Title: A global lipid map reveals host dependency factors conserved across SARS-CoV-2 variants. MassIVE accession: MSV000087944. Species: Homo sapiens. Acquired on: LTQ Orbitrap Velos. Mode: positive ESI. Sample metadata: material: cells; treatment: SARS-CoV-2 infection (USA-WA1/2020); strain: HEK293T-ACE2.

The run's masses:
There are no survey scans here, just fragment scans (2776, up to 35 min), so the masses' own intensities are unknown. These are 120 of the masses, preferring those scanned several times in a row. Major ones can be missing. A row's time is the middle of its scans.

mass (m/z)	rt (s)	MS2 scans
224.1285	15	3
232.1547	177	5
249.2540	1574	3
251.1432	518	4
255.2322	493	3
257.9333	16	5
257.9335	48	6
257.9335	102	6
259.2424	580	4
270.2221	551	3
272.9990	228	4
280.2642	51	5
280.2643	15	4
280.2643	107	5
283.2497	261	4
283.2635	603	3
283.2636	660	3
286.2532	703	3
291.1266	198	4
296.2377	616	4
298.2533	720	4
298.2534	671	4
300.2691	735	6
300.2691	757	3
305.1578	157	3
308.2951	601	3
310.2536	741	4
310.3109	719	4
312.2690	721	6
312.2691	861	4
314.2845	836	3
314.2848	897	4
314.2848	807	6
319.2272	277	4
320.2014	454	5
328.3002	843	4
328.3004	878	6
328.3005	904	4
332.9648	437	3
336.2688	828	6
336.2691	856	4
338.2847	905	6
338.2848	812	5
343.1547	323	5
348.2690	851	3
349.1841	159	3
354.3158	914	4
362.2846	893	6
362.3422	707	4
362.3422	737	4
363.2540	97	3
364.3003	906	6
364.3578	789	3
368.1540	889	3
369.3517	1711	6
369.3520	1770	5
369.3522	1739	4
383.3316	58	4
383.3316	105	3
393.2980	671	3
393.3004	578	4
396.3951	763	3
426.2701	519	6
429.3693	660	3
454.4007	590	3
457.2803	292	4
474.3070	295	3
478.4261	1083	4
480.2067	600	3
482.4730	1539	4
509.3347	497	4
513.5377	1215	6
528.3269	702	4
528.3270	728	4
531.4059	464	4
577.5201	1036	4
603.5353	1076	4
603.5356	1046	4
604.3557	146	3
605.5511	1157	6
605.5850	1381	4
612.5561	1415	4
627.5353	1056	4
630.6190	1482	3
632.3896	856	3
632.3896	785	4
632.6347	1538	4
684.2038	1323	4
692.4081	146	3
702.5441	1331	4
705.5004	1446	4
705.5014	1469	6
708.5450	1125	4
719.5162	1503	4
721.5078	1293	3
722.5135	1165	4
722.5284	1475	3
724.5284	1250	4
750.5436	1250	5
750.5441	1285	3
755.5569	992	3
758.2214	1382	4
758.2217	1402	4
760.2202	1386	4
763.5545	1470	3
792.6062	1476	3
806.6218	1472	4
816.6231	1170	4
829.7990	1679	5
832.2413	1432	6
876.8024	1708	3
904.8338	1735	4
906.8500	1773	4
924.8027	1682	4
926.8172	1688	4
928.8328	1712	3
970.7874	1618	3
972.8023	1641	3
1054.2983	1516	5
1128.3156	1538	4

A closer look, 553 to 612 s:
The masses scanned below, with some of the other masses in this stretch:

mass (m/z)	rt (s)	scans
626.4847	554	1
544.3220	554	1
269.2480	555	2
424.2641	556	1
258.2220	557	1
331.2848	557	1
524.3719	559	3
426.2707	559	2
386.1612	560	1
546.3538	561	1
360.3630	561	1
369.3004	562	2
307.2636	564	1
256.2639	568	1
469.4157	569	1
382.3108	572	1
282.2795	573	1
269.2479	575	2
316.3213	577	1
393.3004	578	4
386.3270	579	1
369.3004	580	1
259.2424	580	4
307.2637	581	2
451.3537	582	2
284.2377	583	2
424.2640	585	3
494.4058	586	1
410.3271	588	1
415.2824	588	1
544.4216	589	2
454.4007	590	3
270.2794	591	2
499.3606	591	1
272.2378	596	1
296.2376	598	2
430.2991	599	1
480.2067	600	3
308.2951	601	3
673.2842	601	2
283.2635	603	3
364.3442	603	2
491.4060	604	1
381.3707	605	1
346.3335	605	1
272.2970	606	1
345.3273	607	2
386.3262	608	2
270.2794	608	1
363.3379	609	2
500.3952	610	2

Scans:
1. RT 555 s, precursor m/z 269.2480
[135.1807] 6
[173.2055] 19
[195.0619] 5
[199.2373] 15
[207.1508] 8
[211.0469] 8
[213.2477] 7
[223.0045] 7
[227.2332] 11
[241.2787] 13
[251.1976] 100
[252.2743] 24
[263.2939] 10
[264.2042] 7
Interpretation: The ion is C17H33O2+. A better scan would help confirm this. Much of the strong signal is not assigned to this ion.

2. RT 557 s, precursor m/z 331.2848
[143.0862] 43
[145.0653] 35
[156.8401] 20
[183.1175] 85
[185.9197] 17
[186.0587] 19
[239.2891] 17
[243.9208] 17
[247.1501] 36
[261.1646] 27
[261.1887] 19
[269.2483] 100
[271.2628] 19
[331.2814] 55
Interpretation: Tentative composition C19H39O4+.

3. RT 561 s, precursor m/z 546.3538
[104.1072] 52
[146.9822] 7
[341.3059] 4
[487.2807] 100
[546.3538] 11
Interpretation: Likely the lipid LPC 18:0 (C26H54NO7P, [M+Na]+).
Peak formulas, by exact mass:
  m/z 546.3538 C26H54NNaO7P+ precursor
  m/z 487.2807 C23H45NaO7P+ (loss of C3H9N)
  m/z 146.9822 C2H5NaO4P+
  m/z 104.1072 C5H14NO+

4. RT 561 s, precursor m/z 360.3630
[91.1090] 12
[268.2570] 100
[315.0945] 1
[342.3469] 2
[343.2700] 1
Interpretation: Tentative composition C25H46N+. Much of the strong signal is not assigned to this ion.

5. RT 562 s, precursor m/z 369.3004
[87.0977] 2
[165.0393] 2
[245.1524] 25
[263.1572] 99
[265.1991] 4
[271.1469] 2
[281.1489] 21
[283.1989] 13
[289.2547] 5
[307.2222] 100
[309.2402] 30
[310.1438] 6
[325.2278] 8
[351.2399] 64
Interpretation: The ion is C22H41O4+. A better scan would help confirm this. Much of the strong signal is not assigned to this ion.

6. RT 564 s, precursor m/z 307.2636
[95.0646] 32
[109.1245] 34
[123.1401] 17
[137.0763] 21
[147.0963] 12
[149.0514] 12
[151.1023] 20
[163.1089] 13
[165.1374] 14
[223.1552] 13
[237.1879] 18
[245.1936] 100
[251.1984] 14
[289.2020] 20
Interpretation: Tentative composition C20H35O2+. Much of the strong signal is not assigned to this ion.

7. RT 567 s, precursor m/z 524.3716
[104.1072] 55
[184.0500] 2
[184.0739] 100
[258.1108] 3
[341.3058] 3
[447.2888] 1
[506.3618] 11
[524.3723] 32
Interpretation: Comes out with scan 3, and together they fit one molecule, C26H54NO7P, as [M+Na]+ there and [M+H]+ here. Level 3: LPC 18:0 | C26H54NO7P | [M+H]+.
Peak formulas, by exact mass:
  m/z 524.3723 C26H55NO7P+ precursor
  m/z 506.3618 C26H53NO6P+ (loss of H2O)
  m/z 184.0739 C5H15NO4P+
  m/z 104.1072 C5H14NO+

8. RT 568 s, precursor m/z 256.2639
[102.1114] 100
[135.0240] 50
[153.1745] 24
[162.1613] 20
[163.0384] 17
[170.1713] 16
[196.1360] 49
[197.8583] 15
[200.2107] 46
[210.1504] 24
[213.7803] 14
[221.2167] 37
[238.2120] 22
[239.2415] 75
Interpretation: Tentative composition C16H34NO+. Much of the strong signal is not assigned to this ion.

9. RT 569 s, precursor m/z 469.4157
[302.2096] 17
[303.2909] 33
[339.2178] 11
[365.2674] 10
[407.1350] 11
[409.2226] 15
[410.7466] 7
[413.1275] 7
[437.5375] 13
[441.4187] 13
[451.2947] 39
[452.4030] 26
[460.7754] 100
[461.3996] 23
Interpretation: The ion is C31H53N2O+. A better scan would help confirm this. Much of the strong signal is not assigned to this ion.

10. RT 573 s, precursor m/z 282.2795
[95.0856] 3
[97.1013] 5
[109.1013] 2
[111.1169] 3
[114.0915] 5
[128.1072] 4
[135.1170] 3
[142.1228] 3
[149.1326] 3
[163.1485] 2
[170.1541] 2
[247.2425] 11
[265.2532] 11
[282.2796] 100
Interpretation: FA 18:1 amide, C18H35NO, [M+H]+ (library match).
Peak formulas, by exact mass:
  m/z 282.2796 C18H36NO+ precursor
  m/z 265.2532 C18H33O+ (loss of NH3)
  m/z 247.2425 C18H31+ (loss of H2O + NH3)
  m/z 170.1541 C10H20NO+
  m/z 149.1326 C11H17+
  m/z 142.1228 C8H16NO+
  m/z 135.1170 C10H15+
  m/z 128.1072 C7H14NO+
  m/z 114.0915 C6H12NO+
  m/z 111.1169 C8H15+
  m/z 109.1013 C8H13+
  m/z 97.1013 C7H13+
  m/z 95.0856 C7H11+

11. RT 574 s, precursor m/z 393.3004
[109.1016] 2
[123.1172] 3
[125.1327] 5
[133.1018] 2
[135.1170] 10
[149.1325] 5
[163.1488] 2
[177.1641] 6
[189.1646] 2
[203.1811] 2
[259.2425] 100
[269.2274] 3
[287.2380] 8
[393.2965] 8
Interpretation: The ion is C24H41O4+. Class: Prenol lipids.
Peak formulas, by exact mass:
  m/z 393.2965 C24H41O4+ precursor
  m/z 287.2380 C20H31O+
  m/z 259.2425 C19H31+
  m/z 177.1641 C13H21+
  m/z 149.1325 C11H17+
  m/z 135.1170 C10H15+
  m/z 125.1327 C9H17+

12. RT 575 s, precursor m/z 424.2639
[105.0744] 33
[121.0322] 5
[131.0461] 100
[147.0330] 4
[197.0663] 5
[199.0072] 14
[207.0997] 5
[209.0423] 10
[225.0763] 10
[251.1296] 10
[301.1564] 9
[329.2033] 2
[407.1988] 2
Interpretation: The ion is C30H34NO+. A better scan would help confirm this. Much of the strong signal is not assigned to this ion.

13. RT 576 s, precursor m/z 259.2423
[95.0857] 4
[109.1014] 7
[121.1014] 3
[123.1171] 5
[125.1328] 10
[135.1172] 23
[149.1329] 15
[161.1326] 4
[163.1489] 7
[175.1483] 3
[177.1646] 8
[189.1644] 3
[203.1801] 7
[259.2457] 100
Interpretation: The ion is C19H31+.
Peak formulas, by exact mass:
  m/z 203.1801 C15H23+ (loss of C4H8)
  m/z 189.1644 C14H21+ (loss of C5H10)
  m/z 177.1646 C13H21+ (loss of C6H10)
  m/z 175.1483 C13H19+ (loss of C6H12)
  m/z 163.1489 C12H19+ (loss of C7H12)
  m/z 161.1326 C12H17+ (loss of C7H14)
  m/z 149.1329 C11H17+
  m/z 135.1172 C10H15+
  m/z 125.1328 C9H17+
  m/z 123.1171 C9H15+
  m/z 121.1014 C9H13+
  m/z 109.1014 C8H13+
  m/z 95.0857 C7H11+

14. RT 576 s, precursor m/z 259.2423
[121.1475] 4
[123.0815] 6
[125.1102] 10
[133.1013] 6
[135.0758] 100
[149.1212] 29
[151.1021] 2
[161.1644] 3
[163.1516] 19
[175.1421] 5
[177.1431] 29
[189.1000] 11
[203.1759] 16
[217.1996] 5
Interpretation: The ion is C19H31+. A better scan would help confirm this. Much of the strong signal is not assigned to this ion.

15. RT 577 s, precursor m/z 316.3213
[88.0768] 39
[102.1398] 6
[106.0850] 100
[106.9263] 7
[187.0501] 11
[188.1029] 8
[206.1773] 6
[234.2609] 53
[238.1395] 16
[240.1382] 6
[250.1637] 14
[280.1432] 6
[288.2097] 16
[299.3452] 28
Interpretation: Tentative composition C19H42NO2+.

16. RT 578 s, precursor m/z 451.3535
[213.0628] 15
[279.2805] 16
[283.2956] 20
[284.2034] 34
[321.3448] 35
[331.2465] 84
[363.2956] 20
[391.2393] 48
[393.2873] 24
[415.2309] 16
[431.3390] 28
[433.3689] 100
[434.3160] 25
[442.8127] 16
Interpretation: Tentative composition C26H47N2O4+. A better scan would help confirm this. Much of the strong signal is not assigned to this ion.

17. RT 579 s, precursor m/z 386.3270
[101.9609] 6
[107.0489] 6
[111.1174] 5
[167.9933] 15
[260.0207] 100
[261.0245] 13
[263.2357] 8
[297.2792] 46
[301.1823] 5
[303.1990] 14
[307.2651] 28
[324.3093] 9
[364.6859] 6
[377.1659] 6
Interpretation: Tentative composition C22H44NO4+. A better scan would help confirm this.

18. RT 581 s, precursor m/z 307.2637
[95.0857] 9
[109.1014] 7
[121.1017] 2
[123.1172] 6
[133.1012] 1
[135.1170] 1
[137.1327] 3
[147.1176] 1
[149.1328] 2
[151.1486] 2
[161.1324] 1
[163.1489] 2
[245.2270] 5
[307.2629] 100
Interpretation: The ion is C20H35O2+.
Peak formulas, by exact mass:
  m/z 307.2629 C20H35O2+ precursor
  m/z 245.2270 C18H29+ (loss of C2H6O2)
  m/z 163.1489 C12H19+
  m/z 161.1324 C12H17+
  m/z 151.1486 C11H19+
  m/z 149.1328 C11H17+
  m/z 147.1176 C11H15+
  m/z 137.1327 C10H17+
  m/z 135.1170 C10H15+
  m/z 133.1012 C10H13+
  m/z 123.1172 C9H15+
  m/z 121.1017 C9H13+
  m/z 109.1014 C8H13+
  m/z 95.0857 C7H11+

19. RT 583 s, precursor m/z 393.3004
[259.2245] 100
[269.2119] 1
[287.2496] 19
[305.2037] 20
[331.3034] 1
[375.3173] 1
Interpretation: The ion is C24H41O4+. A better scan would help confirm this.

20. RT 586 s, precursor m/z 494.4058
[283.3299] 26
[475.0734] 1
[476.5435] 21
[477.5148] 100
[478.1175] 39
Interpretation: Tentative composition C26H56NO7+. A better scan would help confirm this. Much of the strong signal is not assigned to this ion.

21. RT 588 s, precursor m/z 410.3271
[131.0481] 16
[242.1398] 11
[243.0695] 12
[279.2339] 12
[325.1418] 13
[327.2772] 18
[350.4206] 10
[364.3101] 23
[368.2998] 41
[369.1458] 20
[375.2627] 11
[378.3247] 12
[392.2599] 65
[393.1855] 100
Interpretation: Tentative composition C24H44NO4+. Much of the strong signal is not assigned to this ion.

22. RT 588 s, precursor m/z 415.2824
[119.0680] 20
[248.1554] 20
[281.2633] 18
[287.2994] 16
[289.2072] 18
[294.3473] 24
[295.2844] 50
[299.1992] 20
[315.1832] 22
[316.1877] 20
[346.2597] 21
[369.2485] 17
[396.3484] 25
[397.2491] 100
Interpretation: Tentative composition C24H40NaO4+. This ion alone may not settle the call. Much of the strong signal is not assigned to this ion.

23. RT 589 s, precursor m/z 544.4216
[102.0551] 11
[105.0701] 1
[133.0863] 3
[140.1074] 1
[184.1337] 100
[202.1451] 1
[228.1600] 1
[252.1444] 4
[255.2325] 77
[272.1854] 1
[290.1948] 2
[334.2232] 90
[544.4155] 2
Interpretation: Tentative composition C30H58NO7+.
Peak formulas, by exact mass:
  m/z 544.4155 C30H58NO7+ precursor
  m/z 334.2232 C16H32NO6+
  m/z 255.2325 C16H31O2+
  m/z 252.1444 C10H22NO6+
  m/z 184.1337 C10H18NO2+
  m/z 102.0551 C4H8NO2+

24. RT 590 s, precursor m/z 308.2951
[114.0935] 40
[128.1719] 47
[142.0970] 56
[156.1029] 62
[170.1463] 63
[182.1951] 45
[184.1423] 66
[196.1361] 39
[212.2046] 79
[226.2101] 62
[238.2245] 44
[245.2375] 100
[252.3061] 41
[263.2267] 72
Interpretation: Tentative composition C20H38NO+. A better scan would help confirm this. Much of the strong signal is not assigned to this ion.

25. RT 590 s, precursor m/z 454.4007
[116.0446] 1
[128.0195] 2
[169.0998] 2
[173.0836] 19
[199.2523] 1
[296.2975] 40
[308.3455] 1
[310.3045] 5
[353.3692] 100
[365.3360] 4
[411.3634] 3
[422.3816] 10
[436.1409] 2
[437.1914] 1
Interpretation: Tentative composition C26H52N3O3+. A better scan would help confirm this. Much of the strong signal is not assigned to this ion.

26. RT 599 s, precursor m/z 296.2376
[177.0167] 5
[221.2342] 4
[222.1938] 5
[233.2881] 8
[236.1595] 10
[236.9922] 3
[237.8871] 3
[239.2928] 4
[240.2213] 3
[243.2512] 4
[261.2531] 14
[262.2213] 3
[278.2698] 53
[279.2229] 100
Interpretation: Tentative composition C21H30N+. Much of the strong signal is not assigned to this ion.

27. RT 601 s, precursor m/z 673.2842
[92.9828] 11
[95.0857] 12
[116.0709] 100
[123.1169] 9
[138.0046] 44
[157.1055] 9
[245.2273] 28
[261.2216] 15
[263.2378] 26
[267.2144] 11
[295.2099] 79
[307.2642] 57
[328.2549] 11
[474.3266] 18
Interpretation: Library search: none. No confident formula. Small ions: 123.1169 C9H15+, 116.0709 C5H10NO2+, 95.0857 C7H11+.

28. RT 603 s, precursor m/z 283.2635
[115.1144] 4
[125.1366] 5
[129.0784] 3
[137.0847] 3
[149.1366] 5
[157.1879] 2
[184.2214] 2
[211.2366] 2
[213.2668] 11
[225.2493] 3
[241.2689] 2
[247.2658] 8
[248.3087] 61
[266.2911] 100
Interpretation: Tentative composition C18H35O2+. Much of the strong signal is not assigned to this ion.

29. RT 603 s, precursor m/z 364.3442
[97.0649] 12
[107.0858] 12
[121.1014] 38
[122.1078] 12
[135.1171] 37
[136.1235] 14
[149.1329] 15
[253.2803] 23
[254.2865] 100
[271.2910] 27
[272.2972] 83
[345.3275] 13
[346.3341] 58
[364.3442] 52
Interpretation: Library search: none. No confident formula. Losses from the precursor: H2O to 346.3341. Small ions: 149.1329 C11H17+, 135.1171 C10H15+, 121.1014 C9H13+, 107.0858 C8H11+, 97.0649 C6H9O+.

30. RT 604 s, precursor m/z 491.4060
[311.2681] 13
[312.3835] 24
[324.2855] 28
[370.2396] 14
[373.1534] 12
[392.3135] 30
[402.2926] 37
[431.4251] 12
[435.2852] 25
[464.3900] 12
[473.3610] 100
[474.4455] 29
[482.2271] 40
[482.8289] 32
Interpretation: Tentative composition C26H55N2O6+. This ion alone may not settle the call. Much of the strong signal is not assigned to this ion.

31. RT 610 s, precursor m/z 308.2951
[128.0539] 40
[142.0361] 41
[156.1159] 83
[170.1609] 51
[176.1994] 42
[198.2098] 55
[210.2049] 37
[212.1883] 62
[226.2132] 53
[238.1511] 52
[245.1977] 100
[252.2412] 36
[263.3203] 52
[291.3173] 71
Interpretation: Tentative composition C20H38NO+. Much of the strong signal is not assigned to this ion.

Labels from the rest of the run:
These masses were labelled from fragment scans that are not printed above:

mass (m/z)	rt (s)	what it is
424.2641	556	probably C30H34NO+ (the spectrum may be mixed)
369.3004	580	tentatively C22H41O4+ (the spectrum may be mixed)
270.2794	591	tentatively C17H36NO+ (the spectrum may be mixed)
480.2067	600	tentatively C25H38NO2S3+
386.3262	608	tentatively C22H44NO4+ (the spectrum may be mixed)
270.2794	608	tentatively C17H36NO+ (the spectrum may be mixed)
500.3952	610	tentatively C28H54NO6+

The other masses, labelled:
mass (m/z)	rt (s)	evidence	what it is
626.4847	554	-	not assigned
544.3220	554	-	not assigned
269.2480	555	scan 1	probably C17H33O2+ (the spectrum may be mixed)
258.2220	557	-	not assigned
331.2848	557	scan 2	tentatively C19H39O4+
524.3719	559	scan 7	LPC 18:0, C26H54NO7P [M+H]+
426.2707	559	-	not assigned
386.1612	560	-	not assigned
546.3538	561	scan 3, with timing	probably [M+Na]+ of the molecule that gives 524.3719 (LPC 18:0)
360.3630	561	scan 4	tentatively C25H46N+ (the spectrum may be mixed)
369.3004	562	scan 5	probably C22H41O4+ (the spectrum may be mixed)
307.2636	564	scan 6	tentatively C20H35O2+ (the spectrum may be mixed)
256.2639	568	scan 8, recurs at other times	tentatively C16H34NO+ (the spectrum may be mixed) (perhaps background, or a peak's tail)
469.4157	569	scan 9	probably C31H53N2O+ (the spectrum may be mixed)
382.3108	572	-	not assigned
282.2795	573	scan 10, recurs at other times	putatively FA 18:1 amide, C18H35NO [M+H]+, usually a lab contaminant (perhaps background, or a peak's tail)
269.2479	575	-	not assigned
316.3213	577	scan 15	tentatively C19H42NO2+
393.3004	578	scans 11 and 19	C24H41O4+
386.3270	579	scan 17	tentatively C22H44NO4+
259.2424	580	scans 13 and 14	C19H31+
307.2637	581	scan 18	C20H35O2+
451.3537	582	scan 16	tentatively C26H47N2O4+ (the spectrum may be mixed)
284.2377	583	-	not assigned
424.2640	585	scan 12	probably C30H34NO+ (the spectrum may be mixed)
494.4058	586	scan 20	tentatively C26H56NO7+ (the spectrum may be mixed)
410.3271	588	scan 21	tentatively C24H44NO4+ (the spectrum may be mixed)
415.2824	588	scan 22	tentatively C24H40NaO4+ (the spectrum may be mixed)
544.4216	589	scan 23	tentatively C30H58NO7+
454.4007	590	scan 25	tentatively C26H52N3O3+ (the spectrum may be mixed)
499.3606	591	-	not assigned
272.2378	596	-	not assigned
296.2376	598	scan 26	tentatively C21H30N+ (the spectrum may be mixed)
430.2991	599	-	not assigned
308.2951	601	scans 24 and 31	tentatively C20H38NO+ (the spectrum may be mixed)
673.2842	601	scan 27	not assigned
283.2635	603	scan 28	tentatively C18H35O2+ (the spectrum may be mixed)
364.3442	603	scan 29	not assigned
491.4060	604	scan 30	tentatively C26H55N2O6+ (the spectrum may be mixed)
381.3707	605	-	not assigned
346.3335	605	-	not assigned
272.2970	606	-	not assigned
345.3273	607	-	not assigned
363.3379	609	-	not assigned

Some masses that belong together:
- At 559 s, 2 masses probably come from one molecule, LPC 18:0 (C26H54NO7P): 524.3719 [M+H]+ and 546.3538 [M+Na]+.